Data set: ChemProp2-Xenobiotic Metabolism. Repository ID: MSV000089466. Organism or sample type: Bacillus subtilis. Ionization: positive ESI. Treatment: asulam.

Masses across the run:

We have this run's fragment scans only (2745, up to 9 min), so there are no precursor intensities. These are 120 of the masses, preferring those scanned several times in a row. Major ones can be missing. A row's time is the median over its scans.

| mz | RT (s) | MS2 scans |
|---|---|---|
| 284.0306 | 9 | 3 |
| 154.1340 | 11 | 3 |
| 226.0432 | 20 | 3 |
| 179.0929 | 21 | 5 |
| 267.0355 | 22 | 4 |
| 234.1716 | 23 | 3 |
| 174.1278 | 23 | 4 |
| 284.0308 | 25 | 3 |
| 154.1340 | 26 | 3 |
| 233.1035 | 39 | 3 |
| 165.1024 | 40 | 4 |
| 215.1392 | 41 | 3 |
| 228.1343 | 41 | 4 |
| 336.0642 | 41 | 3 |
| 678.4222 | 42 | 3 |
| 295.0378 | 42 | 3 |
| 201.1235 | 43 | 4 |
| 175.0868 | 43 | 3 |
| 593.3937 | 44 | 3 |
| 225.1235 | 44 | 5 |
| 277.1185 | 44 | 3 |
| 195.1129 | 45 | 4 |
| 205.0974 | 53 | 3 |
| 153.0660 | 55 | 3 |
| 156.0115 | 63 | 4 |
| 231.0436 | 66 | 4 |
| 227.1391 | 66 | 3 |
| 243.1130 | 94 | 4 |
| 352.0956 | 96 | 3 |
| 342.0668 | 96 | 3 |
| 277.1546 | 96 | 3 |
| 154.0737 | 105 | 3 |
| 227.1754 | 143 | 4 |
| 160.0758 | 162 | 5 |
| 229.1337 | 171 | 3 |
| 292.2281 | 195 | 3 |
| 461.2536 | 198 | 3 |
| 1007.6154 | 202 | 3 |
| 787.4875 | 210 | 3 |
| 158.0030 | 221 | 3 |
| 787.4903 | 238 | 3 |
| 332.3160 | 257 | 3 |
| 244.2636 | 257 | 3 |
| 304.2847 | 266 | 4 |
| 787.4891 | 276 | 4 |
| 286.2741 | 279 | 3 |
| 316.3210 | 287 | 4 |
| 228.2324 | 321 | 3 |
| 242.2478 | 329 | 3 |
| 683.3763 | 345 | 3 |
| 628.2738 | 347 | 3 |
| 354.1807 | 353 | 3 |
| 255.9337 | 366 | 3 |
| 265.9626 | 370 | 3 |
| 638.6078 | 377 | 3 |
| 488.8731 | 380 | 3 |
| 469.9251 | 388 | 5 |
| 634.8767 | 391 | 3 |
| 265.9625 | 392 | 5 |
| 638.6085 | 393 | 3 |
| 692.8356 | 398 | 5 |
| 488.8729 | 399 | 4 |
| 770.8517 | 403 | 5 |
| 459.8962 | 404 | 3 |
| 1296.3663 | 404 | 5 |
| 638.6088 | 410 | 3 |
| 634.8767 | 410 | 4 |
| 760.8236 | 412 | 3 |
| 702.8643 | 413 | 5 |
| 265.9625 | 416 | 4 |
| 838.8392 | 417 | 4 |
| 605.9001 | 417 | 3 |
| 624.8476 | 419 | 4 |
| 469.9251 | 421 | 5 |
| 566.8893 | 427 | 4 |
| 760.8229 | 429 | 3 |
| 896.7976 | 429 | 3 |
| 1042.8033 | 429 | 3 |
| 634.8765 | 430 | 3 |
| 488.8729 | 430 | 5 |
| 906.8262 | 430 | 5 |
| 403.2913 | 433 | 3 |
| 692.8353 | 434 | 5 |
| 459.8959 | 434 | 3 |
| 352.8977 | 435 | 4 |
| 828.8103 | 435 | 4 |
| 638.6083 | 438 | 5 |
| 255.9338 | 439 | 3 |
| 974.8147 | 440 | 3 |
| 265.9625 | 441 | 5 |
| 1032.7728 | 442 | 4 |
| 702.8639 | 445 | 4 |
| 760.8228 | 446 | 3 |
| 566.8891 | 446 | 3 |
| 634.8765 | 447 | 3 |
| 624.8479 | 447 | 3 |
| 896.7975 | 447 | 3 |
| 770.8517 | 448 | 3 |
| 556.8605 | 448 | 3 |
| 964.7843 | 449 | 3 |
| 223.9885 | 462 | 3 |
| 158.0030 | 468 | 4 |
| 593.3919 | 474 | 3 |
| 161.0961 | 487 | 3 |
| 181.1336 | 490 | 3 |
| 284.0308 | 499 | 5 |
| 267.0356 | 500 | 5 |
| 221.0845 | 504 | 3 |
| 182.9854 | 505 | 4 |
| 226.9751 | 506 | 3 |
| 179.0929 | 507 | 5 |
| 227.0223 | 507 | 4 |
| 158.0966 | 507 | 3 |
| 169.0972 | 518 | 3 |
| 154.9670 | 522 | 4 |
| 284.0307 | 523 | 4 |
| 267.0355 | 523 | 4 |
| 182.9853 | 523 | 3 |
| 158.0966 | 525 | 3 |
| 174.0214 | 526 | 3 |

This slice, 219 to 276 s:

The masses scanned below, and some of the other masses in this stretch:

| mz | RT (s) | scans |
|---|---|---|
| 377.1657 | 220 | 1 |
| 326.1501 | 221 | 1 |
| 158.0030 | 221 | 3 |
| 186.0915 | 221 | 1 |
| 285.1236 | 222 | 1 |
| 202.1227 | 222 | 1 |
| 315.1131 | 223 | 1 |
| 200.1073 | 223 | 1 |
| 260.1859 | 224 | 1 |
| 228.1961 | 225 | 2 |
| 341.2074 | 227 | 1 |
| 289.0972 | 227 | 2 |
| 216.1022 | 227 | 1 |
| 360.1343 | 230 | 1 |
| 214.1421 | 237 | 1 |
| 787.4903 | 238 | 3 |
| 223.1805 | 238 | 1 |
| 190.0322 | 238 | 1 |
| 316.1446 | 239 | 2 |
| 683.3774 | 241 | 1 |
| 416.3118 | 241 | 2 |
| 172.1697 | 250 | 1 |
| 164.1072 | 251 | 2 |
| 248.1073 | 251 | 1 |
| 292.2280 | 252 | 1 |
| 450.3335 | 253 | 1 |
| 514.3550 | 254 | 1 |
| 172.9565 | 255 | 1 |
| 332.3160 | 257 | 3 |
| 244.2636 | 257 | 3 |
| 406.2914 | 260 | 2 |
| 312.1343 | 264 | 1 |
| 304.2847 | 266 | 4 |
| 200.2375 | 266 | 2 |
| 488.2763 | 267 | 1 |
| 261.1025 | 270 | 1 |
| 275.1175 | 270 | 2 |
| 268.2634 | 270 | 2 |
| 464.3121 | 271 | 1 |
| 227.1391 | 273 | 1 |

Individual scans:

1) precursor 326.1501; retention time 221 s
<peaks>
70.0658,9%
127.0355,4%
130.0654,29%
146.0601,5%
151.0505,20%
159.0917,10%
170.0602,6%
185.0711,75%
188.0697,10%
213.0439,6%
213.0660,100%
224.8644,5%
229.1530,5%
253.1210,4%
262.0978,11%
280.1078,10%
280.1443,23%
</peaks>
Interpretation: Likely formula C18H19N3O3 ([M+H]+, ion C18H20N3O3+).
Peak assignments:
  280.1443: C17H18N3O+
  280.1078: C16H14N3O2+
  262.0978: C16H12N3O+
  213.0660: C12H9N2O2+
  185.0711: C11H9N2O+
  170.0602: C11H8NO+
  159.0917: C10H11N2+
  151.0505: C7H7N2O2+
  146.0601: C9H8NO+
  130.0654: C9H8N+
  70.0658: C4H8N+

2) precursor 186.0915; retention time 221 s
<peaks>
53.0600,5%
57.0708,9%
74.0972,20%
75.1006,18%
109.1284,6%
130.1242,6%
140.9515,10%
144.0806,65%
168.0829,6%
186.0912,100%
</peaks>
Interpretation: Composition C12H12NO+; not identified further.
Peak assignments:
  186.0912: precursor
  144.0806: C10H10N+

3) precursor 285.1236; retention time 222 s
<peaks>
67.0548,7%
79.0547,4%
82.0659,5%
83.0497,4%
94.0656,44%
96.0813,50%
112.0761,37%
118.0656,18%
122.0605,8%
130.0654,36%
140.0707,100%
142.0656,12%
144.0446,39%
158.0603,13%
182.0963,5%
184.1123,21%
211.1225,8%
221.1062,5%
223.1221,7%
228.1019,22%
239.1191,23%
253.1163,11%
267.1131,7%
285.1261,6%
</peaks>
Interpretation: Likely formula C16H16N2O3 ([M+H]+, ion C16H17N2O3+).
Peak assignments:
  285.1261: precursor
  267.1131: C16H15N2O2+
  239.1191: C15H15N2O+
  228.1019: C14H14NO2+
  211.1225: C14H15N2+
  184.1123: C13H14N+
  182.0963: C13H12N+
  158.0603: C10H8NO+
  144.0446: C9H6NO+
  142.0656: C10H8N+
  140.0707: C7H10NO2+
  130.0654: C9H8N+
  122.0605: C7H8NO+
  118.0656: C8H8N+
  112.0761: C6H10NO+
  96.0813: C6H10N+
  94.0656: C6H8N+
  83.0497: C5H7O+
  82.0659: C5H8N+
  79.0547: C6H7+
  67.0548: C5H7+

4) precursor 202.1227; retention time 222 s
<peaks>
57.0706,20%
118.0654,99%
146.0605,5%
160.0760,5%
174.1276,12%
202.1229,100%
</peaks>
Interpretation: Likely formula C13H15NO ([M+H]+, ion C13H16NO+).
Ranked candidates for C13H15NO [M+H]+:
  1-(1H-indol-3-yl)-2-methylbutan-1-one, CCC(C)C(=O)c1c[nH]c2ccccc12: 0.10
  none of these: 0.90
Peak assignments:
  202.1229: precursor
  174.1276: C12H16N+
  160.0760: C10H10NO+
  146.0605: C9H8NO+
  118.0654: C8H8N+
  57.0706: C4H9+

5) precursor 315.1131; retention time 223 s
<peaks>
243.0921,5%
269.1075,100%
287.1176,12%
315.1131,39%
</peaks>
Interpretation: Likely formula C20H14N2O2 ([M+H]+, ion C20H15N2O2+).
Ranked candidates for C20H14N2O2 [M+H]+:
  O=C(O)c1cc2c([nH]c3ccccc32)c(C=Cc2ccccc2)n1: 0.49
  C=C(c1ccccc1)c1nc(C(=O)O)cc2c1[nH]c1ccccc12: 0.07
  none of these: 0.44
Peak assignments:
  315.1131: precursor
  287.1176: C19H15N2O+
  269.1075: C19H13N2+
  243.0921: C17H11N2+

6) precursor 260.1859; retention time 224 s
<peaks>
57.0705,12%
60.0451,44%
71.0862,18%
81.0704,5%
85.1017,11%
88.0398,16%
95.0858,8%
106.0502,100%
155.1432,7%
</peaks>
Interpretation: [M+H]+, C13H25NO4, CCCCCCCCCC(=O)NC(CO)C(=O)O, Ser-C10:0 [level 2].
Peak assignments:
  155.1432: C10H19O+ from *C(=O)CCCCCCCCC
  106.0502: C3H8NO3+
  95.0858: C7H11+
  88.0398: C3H6NO2+
  85.1017: C6H13+ from *CCCCCC
  81.0704: C6H9+
  71.0862: C5H11+ from *CCCCC
  60.0451: C2H6NO+
  57.0705: C4H9+ from *CCCC

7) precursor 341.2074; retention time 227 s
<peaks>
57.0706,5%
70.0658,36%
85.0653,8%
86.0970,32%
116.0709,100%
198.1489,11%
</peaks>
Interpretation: Likely formula C17H28N2O5 ([M+H]+, ion C17H29N2O5+). Class: Carboxylic acids and derivatives.
Ranked candidates for C17H28N2O5 [M+H]+:
  CCC(C)C(=O)C(=O)NC(C(=O)N1CCCC1C(=O)O)C(C)CC (in silico): 0.08
  CCC(C)C(NC(=O)C(=O)CC(C)C)C(=O)N1CCCC1C(=O)O (in silico): 0.03
  none of these: 0.89
Peak assignments:
  198.1489: C11H20NO2+
  116.0709: C5H10NO2+
  86.0970: C5H12N+
  85.0653: C5H9O+
  70.0658: C4H8N+
  57.0706: C4H9+

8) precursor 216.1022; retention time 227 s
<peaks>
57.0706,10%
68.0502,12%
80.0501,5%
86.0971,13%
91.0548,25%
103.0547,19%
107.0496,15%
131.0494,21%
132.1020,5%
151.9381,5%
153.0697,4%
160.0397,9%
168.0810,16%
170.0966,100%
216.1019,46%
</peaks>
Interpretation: [M+H]+ of 3-phenyl-2-pyrrolylpropanoic acid (C13H13NO2); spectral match. C(c1ccccc1)C(C(=O)O)n1cccc1.
Peak assignments:
  216.1019: precursor
  170.0966: C12H12N+
  168.0810: C12H10N+
  153.0697: C12H9+
  131.0494: C9H7O+
  107.0496: C7H7O+
  103.0547: C8H7+
  91.0548: C7H7+ benzyl/tropylium
  80.0501: C5H6N+
  68.0502: C4H6N+ from *n1cccc1

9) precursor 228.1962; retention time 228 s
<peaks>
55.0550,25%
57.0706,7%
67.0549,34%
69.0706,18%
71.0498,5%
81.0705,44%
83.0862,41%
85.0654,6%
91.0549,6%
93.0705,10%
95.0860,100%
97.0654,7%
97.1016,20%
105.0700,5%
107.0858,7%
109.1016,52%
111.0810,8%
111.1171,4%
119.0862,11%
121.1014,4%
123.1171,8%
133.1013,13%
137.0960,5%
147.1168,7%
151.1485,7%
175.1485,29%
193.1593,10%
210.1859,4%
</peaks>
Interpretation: Composition C13H26NO2+; not identified further. Class: Fatty Acyls.
Peak assignments:
  210.1859: C13H24NO+
  193.1593: C13H21O+
  175.1485: C13H19+
  151.1485: C11H19+
  147.1168: C11H15+
  133.1013: C10H13+
  123.1171: C9H15+
  121.1014: C9H13+
  119.0862: C9H11+
  111.1171: C8H15+
  111.0810: C7H11O+
  109.1016: C8H13+
  107.0858: C8H11+
  105.0700: C8H9+
  97.1016: C7H13+
  97.0654: C6H9O+
  95.0860: C7H11+
  93.0705: C7H9+
  91.0549: C7H7+
  85.0654: C5H9O+
  83.0862: C6H11+
  81.0705: C6H9+
  71.0498: C4H7O+
  69.0706: C5H9+
  67.0549: C5H7+
  57.0706: C4H9+
  55.0550: C4H7+

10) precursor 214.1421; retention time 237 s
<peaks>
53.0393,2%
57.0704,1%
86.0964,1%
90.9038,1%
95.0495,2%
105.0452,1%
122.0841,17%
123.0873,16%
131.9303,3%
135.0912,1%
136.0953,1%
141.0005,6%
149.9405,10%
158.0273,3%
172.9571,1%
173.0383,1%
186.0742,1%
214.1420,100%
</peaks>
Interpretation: Fragments with one fitting formula: 95.0495 C6H7O+, 86.0964 C5H12N+, 57.0704 C4H9+.

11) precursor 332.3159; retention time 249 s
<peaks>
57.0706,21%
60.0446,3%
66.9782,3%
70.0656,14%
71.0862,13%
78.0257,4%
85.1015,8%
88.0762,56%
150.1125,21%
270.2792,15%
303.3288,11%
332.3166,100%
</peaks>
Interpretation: Likely formula C19H41NO3 ([M+H]+, ion C19H42NO3+). A better scan would help confirm this.
Ranked candidates for C19H41NO3 [M+H]+:
  CCCCCCCCCCCCCN(CCO)CCOCCO (in silico): 0.16
  none of these: 0.84
Peak assignments:
  332.3166: precursor
  270.2792: C17H36NO+
  150.1125: C6H16NO3+
  88.0762: C4H10NO+
  85.1015: C6H13+
  71.0862: C5H11+
  70.0656: C4H8N+
  60.0446: C2H6NO+
  57.0706: C4H9+

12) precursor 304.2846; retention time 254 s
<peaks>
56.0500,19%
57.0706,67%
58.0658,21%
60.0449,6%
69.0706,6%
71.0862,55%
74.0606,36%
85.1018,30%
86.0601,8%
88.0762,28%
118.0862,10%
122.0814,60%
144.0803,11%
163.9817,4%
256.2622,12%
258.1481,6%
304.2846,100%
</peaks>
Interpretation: Likely formula C17H37NO3 ([M+H]+, ion C17H38NO3+).
Ranked candidates for C17H37NO3 [M+H]+:
  N,N-bis(2-hydroxyethyl)tridecan-1-amine oxide, CCCCCCCCCCCCC[N+]([O-])(CCO)CCO: 0.49
  none of these: 0.51
Peak assignments:
  304.2846: precursor
  122.0814: C4H12NO3+
  118.0862: C5H12NO2+
  88.0762: C4H10NO+
  86.0601: C4H8NO+
  85.1018: C6H13+
  74.0606: C3H8NO+
  71.0862: C5H11+
  69.0706: C5H9+
  60.0449: C2H6NO+
  58.0658: C3H8N+
  57.0706: C4H9+
  56.0500: C3H6N+

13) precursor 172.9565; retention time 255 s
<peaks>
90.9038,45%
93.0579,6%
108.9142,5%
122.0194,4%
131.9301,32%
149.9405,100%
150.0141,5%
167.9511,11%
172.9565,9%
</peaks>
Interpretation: Reads as inorganic or metal-containing ion.

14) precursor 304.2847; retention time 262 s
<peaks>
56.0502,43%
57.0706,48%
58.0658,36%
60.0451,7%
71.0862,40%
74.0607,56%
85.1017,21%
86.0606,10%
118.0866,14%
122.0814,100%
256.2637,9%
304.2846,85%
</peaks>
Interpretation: Tentatively N,N-bis(2-hydroxyethyl)tridecan-1-amine oxide, CCCCCCCCCCCCC[N+]([O-])(CCO)CCO or a related isomer (C17H37NO3, [M+H]+).
Peak assignments:
  304.2846: precursor
  256.2637: C16H34NO+
  122.0814: C4H12NO3+
  118.0866: C5H12NO2+
  86.0606: C4H8NO+
  85.1017: C6H13+
  74.0607: C3H8NO+
  71.0862: C5H11+
  60.0451: C2H6NO+
  58.0658: C3H8N+
  57.0706: C4H9+
  56.0502: C3H6N+

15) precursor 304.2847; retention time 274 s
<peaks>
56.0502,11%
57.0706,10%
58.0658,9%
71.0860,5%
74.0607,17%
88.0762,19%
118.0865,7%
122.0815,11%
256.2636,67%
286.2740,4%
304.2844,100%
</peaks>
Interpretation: Tentatively N,N-bis(2-hydroxyethyl)tridecan-1-amine oxide, CCCCCCCCCCCCC[N+]([O-])(CCO)CCO or a related isomer (C17H37NO3, [M+H]+).
Peak assignments:
  304.2844: precursor
  286.2740: C17H36NO2+
  256.2636: C16H34NO+
  122.0815: C4H12NO3+
  118.0865: C5H12NO2+
  88.0762: C4H10NO+
  74.0607: C3H8NO+
  71.0860: C5H11+
  58.0658: C3H8N+
  57.0706: C4H9+
  56.0502: C3H6N+

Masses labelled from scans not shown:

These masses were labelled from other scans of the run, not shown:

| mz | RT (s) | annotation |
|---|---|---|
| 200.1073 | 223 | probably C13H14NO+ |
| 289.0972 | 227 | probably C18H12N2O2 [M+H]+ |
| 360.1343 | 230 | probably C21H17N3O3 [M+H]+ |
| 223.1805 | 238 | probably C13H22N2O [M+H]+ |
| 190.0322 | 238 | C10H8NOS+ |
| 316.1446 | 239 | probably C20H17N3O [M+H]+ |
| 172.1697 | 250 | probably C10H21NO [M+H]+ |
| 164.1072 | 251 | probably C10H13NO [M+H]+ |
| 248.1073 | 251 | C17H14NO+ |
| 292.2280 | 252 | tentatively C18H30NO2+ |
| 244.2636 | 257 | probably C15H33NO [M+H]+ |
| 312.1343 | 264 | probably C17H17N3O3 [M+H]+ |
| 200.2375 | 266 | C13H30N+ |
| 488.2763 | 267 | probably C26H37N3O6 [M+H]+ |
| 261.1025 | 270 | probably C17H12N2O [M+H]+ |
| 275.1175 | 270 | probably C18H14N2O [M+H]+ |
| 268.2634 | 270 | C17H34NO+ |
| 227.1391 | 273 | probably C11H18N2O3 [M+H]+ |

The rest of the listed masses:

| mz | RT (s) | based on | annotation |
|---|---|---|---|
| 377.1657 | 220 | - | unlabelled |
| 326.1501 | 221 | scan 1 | probably C18H19N3O3 [M+H]+ |
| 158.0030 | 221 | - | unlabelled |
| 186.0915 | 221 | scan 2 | C12H12NO+ |
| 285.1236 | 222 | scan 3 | probably C16H16N2O3 [M+H]+ |
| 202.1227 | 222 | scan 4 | probably C13H15NO [M+H]+ |
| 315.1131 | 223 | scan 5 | probably C20H14N2O2 [M+H]+ |
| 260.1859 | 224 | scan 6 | putatively Ser-C10:0, C13H25NO4 [M+H]+ |
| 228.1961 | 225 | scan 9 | C13H26NO2+ |
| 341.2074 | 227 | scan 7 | probably C17H28N2O5 [M+H]+ |
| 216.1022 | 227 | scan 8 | putatively 3-phenyl-2-pyrrolylpropanoic acid, C13H13NO2 [M+H]+ |
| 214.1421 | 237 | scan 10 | unlabelled |
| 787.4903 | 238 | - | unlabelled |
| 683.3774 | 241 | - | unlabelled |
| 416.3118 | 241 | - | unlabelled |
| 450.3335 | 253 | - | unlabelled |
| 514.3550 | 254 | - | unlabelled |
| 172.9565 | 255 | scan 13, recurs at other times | probably an inorganic or metal-containing ion (perhaps background, or a peak's tail) |
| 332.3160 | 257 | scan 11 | probably C19H41NO3 [M+H]+ |
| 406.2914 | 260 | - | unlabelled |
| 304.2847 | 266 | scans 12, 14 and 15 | tentatively N,N-bis(2-hydroxyethyl)tridecan-1-amine oxide or an isomer, C17H37NO3 [M+H]+, usually a lab contaminant |
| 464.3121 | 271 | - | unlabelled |